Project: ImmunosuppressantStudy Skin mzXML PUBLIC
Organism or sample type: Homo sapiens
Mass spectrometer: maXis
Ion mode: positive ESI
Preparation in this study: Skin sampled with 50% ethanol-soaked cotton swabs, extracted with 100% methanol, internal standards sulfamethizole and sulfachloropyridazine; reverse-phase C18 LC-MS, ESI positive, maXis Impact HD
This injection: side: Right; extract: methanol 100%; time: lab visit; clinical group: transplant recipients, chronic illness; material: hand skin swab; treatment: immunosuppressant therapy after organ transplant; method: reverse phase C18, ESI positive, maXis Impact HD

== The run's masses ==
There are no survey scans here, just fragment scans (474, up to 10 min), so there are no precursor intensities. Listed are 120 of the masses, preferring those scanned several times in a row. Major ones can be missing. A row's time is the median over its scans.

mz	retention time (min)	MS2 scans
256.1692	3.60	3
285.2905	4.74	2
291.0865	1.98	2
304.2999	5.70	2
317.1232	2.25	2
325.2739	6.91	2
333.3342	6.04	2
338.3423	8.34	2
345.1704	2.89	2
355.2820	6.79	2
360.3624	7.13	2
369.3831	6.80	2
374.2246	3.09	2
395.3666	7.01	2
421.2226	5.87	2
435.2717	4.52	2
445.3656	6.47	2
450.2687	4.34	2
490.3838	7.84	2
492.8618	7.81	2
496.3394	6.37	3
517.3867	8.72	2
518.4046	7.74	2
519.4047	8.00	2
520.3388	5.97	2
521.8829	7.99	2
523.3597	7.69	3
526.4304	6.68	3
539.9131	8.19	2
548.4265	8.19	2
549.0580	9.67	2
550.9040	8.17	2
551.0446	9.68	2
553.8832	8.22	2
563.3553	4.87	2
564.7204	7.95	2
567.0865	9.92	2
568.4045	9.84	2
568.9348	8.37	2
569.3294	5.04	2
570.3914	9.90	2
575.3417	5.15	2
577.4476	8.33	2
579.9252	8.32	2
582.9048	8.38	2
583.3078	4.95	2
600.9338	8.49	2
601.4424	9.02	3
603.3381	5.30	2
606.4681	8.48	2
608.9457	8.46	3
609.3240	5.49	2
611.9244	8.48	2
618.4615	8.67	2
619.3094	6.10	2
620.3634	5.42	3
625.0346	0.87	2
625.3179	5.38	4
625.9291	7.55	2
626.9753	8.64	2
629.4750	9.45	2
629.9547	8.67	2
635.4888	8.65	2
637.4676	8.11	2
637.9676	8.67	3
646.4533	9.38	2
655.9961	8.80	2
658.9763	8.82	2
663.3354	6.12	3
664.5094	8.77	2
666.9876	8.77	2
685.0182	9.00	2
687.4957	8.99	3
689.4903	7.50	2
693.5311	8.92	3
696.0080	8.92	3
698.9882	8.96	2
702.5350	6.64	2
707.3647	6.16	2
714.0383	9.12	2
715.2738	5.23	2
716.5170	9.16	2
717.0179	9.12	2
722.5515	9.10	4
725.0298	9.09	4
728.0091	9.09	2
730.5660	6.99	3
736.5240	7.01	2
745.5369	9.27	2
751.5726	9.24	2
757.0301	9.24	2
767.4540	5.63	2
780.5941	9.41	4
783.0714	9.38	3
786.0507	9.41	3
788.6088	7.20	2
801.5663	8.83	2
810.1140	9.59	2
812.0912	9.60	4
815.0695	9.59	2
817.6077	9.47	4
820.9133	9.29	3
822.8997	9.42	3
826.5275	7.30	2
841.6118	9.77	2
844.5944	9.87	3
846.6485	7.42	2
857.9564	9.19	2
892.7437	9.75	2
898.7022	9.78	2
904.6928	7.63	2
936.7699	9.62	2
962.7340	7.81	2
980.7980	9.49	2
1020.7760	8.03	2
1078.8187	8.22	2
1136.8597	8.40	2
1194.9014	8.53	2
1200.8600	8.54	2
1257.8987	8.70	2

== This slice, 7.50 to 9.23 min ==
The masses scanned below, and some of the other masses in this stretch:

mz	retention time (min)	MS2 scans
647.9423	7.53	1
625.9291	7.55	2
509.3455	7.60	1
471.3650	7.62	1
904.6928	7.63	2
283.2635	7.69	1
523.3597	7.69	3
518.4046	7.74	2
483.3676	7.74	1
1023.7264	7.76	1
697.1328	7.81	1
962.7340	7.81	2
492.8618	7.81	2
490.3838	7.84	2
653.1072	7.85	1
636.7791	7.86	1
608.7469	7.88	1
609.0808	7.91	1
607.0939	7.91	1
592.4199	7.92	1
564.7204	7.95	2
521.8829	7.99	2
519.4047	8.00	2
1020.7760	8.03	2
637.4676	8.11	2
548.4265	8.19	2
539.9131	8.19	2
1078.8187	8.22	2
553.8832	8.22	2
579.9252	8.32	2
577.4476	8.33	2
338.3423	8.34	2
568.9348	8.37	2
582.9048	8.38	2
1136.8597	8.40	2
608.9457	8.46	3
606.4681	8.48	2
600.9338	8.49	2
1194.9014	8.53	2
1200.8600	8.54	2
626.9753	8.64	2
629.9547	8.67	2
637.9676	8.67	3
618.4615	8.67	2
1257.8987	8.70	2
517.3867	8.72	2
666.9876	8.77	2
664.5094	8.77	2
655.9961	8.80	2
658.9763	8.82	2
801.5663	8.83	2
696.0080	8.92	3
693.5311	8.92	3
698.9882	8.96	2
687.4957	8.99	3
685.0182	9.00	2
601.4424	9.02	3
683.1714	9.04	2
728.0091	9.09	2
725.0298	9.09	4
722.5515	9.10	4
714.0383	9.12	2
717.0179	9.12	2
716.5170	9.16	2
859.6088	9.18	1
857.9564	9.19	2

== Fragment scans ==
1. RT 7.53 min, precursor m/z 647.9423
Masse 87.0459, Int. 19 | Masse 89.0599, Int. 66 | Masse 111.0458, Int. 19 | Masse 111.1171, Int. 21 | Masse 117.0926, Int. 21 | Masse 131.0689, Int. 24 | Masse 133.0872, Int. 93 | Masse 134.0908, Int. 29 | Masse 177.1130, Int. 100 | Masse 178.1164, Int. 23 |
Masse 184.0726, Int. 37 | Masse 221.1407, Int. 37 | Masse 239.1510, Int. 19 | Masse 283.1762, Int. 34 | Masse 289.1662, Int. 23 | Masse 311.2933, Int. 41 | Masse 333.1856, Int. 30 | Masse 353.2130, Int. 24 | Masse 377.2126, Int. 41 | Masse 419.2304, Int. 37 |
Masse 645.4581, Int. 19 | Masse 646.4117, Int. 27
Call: By mass alone: 111.1171 C8H15+, 89.0599 C4H9O2+. Possible markers: 89.0599 (polyethylene glycol unit).

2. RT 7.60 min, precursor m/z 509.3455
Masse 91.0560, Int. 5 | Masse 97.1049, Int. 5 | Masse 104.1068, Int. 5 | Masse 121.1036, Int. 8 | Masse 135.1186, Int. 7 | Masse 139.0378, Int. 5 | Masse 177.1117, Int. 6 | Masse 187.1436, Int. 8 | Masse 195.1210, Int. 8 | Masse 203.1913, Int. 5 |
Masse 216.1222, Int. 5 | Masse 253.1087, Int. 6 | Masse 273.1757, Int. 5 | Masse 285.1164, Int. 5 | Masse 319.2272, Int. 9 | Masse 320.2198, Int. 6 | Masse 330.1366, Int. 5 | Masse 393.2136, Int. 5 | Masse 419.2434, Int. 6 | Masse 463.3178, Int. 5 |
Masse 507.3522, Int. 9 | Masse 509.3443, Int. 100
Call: Tentative composition C29H49O7+. A better scan would help confirm this.

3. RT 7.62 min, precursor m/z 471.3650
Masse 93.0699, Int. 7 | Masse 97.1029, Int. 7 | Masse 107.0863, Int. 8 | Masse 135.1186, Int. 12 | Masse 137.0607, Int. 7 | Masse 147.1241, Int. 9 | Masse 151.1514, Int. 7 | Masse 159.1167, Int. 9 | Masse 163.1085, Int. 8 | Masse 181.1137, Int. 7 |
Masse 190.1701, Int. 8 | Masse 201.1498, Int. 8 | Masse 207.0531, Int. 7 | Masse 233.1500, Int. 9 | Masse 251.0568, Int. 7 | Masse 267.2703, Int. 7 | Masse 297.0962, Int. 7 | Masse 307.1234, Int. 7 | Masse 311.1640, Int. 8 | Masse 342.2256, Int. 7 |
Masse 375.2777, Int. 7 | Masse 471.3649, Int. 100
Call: Tentative composition C25H52NaO6+. This ion alone may not settle the call.

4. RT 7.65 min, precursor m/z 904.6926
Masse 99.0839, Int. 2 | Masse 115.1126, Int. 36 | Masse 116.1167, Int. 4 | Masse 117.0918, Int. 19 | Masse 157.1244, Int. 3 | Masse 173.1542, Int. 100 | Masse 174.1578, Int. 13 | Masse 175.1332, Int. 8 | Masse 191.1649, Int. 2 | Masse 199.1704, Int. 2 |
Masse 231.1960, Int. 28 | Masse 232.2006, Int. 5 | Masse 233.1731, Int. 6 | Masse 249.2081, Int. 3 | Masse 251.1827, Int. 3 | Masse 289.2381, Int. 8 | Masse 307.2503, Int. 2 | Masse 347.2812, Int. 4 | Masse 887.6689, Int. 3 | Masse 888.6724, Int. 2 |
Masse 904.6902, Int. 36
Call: Tentative composition C46H98NO15+. (p = 0.66).
Candidates for C46H94O15 [M+NH4]+, with the chance of each: CCCCOCC(C)OCC(C)OCC(C)OCC(C)OCC(C)OCC(C)OCC(C)OCC(C)OCC(C)OCC(C)OCC(C)OCC(C)OCC(C)OCC(C)O: 0.43; CCCCOC(C)COC(C)COC(C)COC(C)COC(C)COC(C)COC(C)COC(C)COC(C)COC(C)COC(C)COC(C)COC(C)COC(C)CO: 0.09; other: 0.48
Fragment ions: 115.1126 C7H15O+; 117.0918 C6H13O2+; 173.1542 C10H21O2+; 175.1332 C9H19O3+; 231.1960 C13H27O3+; 289.2381 C16H33O4+; 347.2812 C19H39O5+; 904.6902 precursor

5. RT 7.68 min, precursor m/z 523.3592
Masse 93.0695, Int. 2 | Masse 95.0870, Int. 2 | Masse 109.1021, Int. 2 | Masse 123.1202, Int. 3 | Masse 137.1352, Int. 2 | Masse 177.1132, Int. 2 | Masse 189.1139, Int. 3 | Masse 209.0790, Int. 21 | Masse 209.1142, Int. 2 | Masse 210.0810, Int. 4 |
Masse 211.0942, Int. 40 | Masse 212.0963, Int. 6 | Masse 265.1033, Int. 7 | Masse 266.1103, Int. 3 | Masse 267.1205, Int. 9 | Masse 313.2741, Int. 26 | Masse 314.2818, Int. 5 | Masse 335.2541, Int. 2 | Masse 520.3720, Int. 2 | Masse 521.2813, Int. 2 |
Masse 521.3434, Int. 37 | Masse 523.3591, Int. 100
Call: Tentative composition C28H52NaO7+.
Fragment ions: 93.0695 C7H9+; 109.1021 C8H13+; 209.0790 C9H14NaO4+; 209.1142 C10H18NaO3+; 211.0942 C9H16NaO4+; 265.1033 C12H18NaO5+; 267.1205 C12H20NaO5+; 313.2741 C19H37O3+; 335.2541 C19H36NaO3+; 523.3591 precursor

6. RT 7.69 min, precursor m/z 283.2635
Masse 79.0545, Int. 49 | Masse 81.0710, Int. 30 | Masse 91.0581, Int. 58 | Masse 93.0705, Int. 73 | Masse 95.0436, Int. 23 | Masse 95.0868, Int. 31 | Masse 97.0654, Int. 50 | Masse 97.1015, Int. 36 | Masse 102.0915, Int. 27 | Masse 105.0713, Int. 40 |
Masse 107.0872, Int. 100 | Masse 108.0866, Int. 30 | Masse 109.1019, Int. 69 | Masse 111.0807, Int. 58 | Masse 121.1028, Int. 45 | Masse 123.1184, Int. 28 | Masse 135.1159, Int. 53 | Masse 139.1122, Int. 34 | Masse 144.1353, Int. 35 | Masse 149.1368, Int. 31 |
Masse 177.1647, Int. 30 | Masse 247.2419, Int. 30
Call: Ion formula C18H35O2+; adduct and structure open. A better scan would help confirm this. Much of the strong signal is not assigned to this ion.

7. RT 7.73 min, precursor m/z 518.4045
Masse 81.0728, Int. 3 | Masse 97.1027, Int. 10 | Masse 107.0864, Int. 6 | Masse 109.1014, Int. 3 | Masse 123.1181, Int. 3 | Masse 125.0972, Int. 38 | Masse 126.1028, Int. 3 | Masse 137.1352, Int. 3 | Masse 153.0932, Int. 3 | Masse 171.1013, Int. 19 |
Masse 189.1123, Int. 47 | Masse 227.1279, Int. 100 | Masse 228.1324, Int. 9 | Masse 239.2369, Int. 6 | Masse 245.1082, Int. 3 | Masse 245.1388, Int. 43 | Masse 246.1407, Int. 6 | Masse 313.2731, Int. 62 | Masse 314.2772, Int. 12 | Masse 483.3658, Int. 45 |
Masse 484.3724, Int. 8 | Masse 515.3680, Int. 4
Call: Tentative composition C28H56NO7+.
Fragment ions: 107.0864 C8H11+; 125.0972 C8H13O+; 171.1013 C9H15O3+; 189.1123 C9H17O4+; 227.1279 C12H19O4+; 239.2369 C16H31O+; 245.1388 C12H21O5+; 313.2731 C19H37O3+; 483.3658 C28H51O6+ loss of H2O + NH3

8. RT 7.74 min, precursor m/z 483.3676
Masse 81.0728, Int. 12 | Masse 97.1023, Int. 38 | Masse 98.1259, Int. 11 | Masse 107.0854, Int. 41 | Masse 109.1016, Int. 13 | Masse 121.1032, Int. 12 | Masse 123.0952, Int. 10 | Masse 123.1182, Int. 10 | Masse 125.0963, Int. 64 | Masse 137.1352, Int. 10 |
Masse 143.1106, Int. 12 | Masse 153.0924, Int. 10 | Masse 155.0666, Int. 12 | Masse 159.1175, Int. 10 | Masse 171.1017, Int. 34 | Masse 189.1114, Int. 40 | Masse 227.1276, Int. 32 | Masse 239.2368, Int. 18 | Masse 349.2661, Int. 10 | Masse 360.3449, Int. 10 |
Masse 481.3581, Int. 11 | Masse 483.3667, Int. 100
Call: Tentative composition C28H51O6+. Possibly formed in the source.

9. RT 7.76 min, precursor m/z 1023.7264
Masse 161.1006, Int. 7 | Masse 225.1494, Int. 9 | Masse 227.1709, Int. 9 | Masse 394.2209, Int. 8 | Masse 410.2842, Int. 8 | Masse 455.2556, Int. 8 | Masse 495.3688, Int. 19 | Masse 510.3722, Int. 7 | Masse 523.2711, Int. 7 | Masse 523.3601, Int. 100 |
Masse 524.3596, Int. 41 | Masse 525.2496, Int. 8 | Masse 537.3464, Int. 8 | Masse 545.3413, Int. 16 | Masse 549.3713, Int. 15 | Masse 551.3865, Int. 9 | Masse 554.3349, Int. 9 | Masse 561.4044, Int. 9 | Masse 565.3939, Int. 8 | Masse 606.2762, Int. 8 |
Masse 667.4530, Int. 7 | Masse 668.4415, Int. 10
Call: Tentative composition C56H104NaO14+. A better scan would help confirm this. Much of the strong signal is not assigned to this ion.

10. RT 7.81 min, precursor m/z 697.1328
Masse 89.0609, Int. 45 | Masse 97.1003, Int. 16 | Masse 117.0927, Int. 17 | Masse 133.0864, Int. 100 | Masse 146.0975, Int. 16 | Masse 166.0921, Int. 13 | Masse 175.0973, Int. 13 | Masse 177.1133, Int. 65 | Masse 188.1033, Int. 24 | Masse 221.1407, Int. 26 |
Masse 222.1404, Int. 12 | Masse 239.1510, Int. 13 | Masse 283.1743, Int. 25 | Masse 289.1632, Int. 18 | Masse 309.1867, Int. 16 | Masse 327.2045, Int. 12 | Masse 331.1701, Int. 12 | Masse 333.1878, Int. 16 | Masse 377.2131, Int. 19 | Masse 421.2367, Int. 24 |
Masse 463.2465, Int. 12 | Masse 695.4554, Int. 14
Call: By mass alone: 146.0975 C10H12N+, 133.0864 C6H13O3+, 97.1003 C7H13+. Possible markers: 133.0864 (polyethylene glycol unit).

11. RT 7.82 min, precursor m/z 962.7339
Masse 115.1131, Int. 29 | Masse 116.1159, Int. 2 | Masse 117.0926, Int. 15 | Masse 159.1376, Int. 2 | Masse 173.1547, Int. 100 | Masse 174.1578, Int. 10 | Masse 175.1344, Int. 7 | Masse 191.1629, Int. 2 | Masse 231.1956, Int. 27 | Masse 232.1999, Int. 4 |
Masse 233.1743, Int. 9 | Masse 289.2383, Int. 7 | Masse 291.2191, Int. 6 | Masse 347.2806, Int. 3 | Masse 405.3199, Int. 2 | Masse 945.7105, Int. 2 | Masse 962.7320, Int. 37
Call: Tentative composition C49H104NO16+. (p = 0.50).
Candidates for C49H100O16 [M+NH4]+, with the chance of each: CCCCOCC(C)OCC(C)OCC(C)OCC(C)OCC(C)OCC(C)OCC(C)OCC(C)OCC(C)OCC(C)OCC(C)OCC(C)OCC(C)OCC(C)OCC(C)O (in silico): 0.13; other: 0.87
Fragment ions: 173.1547 C10H21O2+; 231.1956 C13H27O3+; 233.1743 C12H25O4+; 289.2383 C16H33O4+; 962.7320 precursor

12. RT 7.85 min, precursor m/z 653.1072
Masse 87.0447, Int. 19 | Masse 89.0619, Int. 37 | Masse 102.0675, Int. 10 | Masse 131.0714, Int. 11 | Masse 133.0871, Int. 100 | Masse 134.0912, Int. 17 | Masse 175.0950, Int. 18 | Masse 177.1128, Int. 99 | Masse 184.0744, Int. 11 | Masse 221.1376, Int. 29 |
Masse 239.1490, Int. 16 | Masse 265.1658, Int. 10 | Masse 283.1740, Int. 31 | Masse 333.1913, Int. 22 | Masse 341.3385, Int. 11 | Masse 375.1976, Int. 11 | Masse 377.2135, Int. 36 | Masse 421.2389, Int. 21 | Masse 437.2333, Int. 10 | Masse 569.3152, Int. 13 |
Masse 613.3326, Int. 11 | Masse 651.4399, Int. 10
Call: By mass alone: 131.0714 C6H11O3+, 87.0447 C4H7O2+.

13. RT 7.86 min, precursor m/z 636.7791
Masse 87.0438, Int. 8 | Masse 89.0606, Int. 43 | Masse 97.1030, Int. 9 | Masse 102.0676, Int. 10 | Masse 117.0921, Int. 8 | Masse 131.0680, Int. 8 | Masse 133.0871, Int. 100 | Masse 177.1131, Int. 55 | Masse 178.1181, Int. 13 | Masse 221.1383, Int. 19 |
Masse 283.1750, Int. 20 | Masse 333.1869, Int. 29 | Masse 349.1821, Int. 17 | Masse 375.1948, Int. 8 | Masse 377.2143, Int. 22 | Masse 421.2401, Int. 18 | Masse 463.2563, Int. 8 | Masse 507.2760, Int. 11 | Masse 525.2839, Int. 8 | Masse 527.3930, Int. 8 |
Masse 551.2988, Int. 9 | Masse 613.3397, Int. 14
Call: By mass alone: 117.0921 C6H13O2+, 89.0606 C4H9O2+, 87.0438 C4H7O2+. Possible markers: 89.0606 (polyethylene glycol unit).

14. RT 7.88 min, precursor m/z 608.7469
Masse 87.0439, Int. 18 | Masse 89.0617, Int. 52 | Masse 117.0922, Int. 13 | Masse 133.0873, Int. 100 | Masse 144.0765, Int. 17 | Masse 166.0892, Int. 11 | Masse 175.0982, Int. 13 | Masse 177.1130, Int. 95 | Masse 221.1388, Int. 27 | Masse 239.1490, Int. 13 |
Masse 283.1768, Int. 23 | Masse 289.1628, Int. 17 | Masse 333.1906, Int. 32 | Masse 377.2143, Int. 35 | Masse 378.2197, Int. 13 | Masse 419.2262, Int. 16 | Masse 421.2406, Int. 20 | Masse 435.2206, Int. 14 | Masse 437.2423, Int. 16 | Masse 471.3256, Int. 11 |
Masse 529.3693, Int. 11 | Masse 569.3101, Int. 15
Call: By mass alone: 144.0765 C5H10N3O2+, 87.0439 C4H7O2+.

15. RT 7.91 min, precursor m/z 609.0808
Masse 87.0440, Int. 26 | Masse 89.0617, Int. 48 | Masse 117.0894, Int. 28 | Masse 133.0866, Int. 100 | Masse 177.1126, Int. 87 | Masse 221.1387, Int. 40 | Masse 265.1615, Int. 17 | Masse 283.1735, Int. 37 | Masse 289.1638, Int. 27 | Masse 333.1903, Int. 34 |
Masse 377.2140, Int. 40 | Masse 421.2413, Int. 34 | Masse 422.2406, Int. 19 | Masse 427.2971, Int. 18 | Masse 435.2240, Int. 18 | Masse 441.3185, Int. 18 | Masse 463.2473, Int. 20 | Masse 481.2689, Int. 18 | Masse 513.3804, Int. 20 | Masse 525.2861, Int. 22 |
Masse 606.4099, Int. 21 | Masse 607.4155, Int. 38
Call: By mass alone: 133.0866 C6H13O3+, 87.0440 C4H7O2+. Possible markers: 133.0866 (polyethylene glycol unit).

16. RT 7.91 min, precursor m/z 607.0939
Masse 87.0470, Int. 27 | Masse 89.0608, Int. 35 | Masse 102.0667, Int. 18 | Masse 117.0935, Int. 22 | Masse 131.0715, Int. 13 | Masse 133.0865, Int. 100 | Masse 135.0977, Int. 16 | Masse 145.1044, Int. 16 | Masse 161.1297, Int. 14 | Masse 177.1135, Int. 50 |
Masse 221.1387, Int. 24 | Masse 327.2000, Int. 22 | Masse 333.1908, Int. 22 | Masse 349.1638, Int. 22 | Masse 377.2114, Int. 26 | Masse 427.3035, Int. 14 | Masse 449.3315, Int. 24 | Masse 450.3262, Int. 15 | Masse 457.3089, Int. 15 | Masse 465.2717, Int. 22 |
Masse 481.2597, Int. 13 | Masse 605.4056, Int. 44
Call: By mass alone: 133.0865 C6H13O3+, 89.0608 C4H9O2+. Possible markers: 133.0865 (polyethylene glycol unit), 89.0608 (polyethylene glycol unit).

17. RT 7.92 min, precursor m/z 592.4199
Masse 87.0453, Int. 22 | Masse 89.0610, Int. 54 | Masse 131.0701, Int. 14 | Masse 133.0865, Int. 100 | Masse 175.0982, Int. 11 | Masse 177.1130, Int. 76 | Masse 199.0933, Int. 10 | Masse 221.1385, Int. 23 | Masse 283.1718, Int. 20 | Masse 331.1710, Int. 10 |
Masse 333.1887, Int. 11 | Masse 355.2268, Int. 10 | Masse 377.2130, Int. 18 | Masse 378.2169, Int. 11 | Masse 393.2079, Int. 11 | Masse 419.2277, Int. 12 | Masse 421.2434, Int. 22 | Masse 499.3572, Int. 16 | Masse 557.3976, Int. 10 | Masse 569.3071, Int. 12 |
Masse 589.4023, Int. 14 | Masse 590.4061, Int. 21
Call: By mass alone: 133.0865 C6H13O3+. Possible markers: 133.0865 (polyethylene glycol unit).

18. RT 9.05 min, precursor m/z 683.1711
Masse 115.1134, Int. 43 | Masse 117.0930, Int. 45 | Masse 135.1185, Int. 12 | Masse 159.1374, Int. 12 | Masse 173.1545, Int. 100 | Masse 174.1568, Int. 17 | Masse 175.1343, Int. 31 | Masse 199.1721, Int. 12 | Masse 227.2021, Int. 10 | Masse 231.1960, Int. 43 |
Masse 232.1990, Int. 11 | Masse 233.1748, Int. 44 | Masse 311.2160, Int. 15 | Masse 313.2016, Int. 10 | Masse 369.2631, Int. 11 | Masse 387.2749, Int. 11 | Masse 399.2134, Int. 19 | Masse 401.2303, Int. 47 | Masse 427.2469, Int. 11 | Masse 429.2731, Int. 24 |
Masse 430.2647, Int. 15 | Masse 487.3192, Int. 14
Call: By mass alone: 173.1545 C10H21O2+.

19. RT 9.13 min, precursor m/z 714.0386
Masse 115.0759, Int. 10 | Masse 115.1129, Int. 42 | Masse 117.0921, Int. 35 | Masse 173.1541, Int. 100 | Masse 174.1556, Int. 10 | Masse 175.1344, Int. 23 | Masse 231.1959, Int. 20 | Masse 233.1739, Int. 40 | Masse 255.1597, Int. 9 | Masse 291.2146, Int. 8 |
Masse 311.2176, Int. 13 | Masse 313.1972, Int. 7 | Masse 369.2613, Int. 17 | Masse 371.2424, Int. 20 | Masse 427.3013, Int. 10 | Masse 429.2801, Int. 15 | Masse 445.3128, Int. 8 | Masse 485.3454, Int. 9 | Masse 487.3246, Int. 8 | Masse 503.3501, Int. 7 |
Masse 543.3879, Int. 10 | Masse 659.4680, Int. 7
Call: By mass alone: 173.1541 C10H21O2+, 117.0921 C6H13O2+, 115.0759 C6H11O2+.

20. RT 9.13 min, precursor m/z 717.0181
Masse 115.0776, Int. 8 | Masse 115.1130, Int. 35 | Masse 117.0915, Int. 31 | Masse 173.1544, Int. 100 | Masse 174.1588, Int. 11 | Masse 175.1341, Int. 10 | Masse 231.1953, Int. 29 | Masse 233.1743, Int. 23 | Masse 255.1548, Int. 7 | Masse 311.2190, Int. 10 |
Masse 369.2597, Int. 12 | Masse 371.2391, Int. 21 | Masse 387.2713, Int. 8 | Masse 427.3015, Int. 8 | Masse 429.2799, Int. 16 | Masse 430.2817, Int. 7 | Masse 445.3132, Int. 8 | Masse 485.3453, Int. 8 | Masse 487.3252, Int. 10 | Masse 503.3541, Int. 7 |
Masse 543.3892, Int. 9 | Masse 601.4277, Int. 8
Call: By mass alone: 173.1544 C10H21O2+, 117.0915 C6H13O2+.

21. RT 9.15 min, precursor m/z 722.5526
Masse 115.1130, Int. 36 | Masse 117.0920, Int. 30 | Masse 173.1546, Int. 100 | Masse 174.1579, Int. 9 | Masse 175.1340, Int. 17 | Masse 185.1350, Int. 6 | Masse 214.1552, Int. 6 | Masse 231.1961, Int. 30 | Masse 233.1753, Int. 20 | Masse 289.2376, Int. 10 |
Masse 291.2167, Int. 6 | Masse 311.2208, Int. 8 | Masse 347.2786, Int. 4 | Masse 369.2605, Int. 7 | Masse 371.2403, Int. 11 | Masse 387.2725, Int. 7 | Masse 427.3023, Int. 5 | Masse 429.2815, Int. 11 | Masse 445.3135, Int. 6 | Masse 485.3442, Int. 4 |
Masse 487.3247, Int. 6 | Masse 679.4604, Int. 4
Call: By mass alone: 173.1546 C10H21O2+, 117.0920 C6H13O2+.

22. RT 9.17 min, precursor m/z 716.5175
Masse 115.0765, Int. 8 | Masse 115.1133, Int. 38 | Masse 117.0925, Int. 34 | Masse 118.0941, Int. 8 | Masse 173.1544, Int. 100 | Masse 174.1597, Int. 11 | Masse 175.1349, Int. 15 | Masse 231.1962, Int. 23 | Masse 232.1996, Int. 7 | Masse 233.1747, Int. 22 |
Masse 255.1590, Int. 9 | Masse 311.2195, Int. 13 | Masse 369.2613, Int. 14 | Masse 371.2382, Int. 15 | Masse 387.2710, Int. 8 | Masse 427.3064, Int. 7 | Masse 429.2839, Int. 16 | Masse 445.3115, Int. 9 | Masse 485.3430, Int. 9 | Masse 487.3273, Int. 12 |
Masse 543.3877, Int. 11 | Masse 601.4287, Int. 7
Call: By mass alone: 173.1544 C10H21O2+.

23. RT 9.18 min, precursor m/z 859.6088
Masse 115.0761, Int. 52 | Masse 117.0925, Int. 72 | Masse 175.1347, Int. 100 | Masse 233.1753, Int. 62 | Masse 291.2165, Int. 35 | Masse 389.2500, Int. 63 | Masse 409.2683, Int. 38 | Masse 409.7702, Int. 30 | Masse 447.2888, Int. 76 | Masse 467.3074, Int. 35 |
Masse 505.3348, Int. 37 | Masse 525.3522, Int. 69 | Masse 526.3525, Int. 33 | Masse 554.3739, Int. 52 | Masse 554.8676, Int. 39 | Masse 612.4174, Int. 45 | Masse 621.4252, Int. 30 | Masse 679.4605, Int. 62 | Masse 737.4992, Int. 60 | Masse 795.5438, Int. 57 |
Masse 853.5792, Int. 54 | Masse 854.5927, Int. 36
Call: By mass alone: 115.0761 C6H11O2+.

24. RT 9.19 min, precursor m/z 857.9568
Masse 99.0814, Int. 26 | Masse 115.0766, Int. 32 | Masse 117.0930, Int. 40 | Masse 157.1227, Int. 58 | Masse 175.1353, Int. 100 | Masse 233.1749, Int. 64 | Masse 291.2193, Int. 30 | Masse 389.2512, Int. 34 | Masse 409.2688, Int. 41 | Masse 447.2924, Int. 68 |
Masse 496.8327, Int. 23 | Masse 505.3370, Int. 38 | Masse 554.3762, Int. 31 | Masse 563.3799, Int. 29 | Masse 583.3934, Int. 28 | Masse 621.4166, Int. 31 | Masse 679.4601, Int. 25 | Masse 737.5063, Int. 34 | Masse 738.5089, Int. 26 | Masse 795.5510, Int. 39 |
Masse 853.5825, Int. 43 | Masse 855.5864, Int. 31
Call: By mass alone: 157.1227 C9H17O2+, 99.0814 C6H11O+.

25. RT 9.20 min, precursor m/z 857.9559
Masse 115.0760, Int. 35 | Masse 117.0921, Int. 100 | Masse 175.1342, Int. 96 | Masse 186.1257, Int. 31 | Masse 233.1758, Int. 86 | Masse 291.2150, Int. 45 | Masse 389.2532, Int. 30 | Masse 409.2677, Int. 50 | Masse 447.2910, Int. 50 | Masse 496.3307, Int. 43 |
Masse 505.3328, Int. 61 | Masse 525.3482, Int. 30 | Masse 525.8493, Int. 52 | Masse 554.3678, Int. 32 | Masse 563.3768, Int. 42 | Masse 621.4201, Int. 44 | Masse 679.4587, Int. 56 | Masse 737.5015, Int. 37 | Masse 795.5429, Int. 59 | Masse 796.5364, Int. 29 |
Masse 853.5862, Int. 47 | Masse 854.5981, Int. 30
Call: By mass alone: 117.0921 C6H13O2+, 115.0760 C6H11O2+.

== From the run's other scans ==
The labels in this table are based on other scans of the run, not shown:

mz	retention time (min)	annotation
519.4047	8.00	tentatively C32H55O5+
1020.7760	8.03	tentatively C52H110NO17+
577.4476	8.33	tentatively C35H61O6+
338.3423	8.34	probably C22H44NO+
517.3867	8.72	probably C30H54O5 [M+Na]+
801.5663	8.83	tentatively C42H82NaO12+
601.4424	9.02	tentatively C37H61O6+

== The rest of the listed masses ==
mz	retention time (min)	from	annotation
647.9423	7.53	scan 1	unknown
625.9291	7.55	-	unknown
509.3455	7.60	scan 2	tentatively C29H49O7+
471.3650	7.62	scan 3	tentatively C25H52NaO6+
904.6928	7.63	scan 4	tentatively C46H98NO15+
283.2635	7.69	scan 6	probably C18H35O2+ (the spectrum may be mixed)
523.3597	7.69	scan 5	tentatively C28H52NaO7+
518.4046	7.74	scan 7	tentatively C28H56NO7+
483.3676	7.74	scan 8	tentatively C28H51O6+
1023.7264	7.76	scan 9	tentatively C56H104NaO14+ (the spectrum may be mixed)
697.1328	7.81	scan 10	unknown
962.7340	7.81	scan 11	tentatively C49H104NO16+
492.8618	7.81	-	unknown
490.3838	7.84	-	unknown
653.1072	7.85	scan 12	unknown
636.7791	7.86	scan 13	unknown
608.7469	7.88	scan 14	unknown
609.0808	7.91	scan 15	unknown
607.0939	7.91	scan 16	unknown
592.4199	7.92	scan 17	unknown
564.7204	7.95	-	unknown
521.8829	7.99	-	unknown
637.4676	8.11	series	likely an ethoxylated polymer, in a series with steps of C2H4O
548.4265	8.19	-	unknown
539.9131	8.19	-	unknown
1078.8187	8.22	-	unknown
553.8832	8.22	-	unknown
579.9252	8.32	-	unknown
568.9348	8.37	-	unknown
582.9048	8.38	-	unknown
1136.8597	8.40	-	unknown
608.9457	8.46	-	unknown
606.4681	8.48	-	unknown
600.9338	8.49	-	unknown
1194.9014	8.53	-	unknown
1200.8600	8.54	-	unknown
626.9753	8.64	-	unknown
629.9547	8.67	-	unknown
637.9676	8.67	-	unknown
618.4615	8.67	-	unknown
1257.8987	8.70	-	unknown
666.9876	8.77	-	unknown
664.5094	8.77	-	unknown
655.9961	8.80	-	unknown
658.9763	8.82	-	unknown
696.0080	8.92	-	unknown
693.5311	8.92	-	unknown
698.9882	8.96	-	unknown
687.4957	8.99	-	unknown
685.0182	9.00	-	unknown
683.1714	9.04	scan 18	unknown
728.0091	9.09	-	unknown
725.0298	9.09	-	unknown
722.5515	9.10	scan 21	unknown
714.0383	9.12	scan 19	unknown
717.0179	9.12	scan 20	unknown
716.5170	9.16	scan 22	unknown
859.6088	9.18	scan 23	unknown
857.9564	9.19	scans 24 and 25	unknown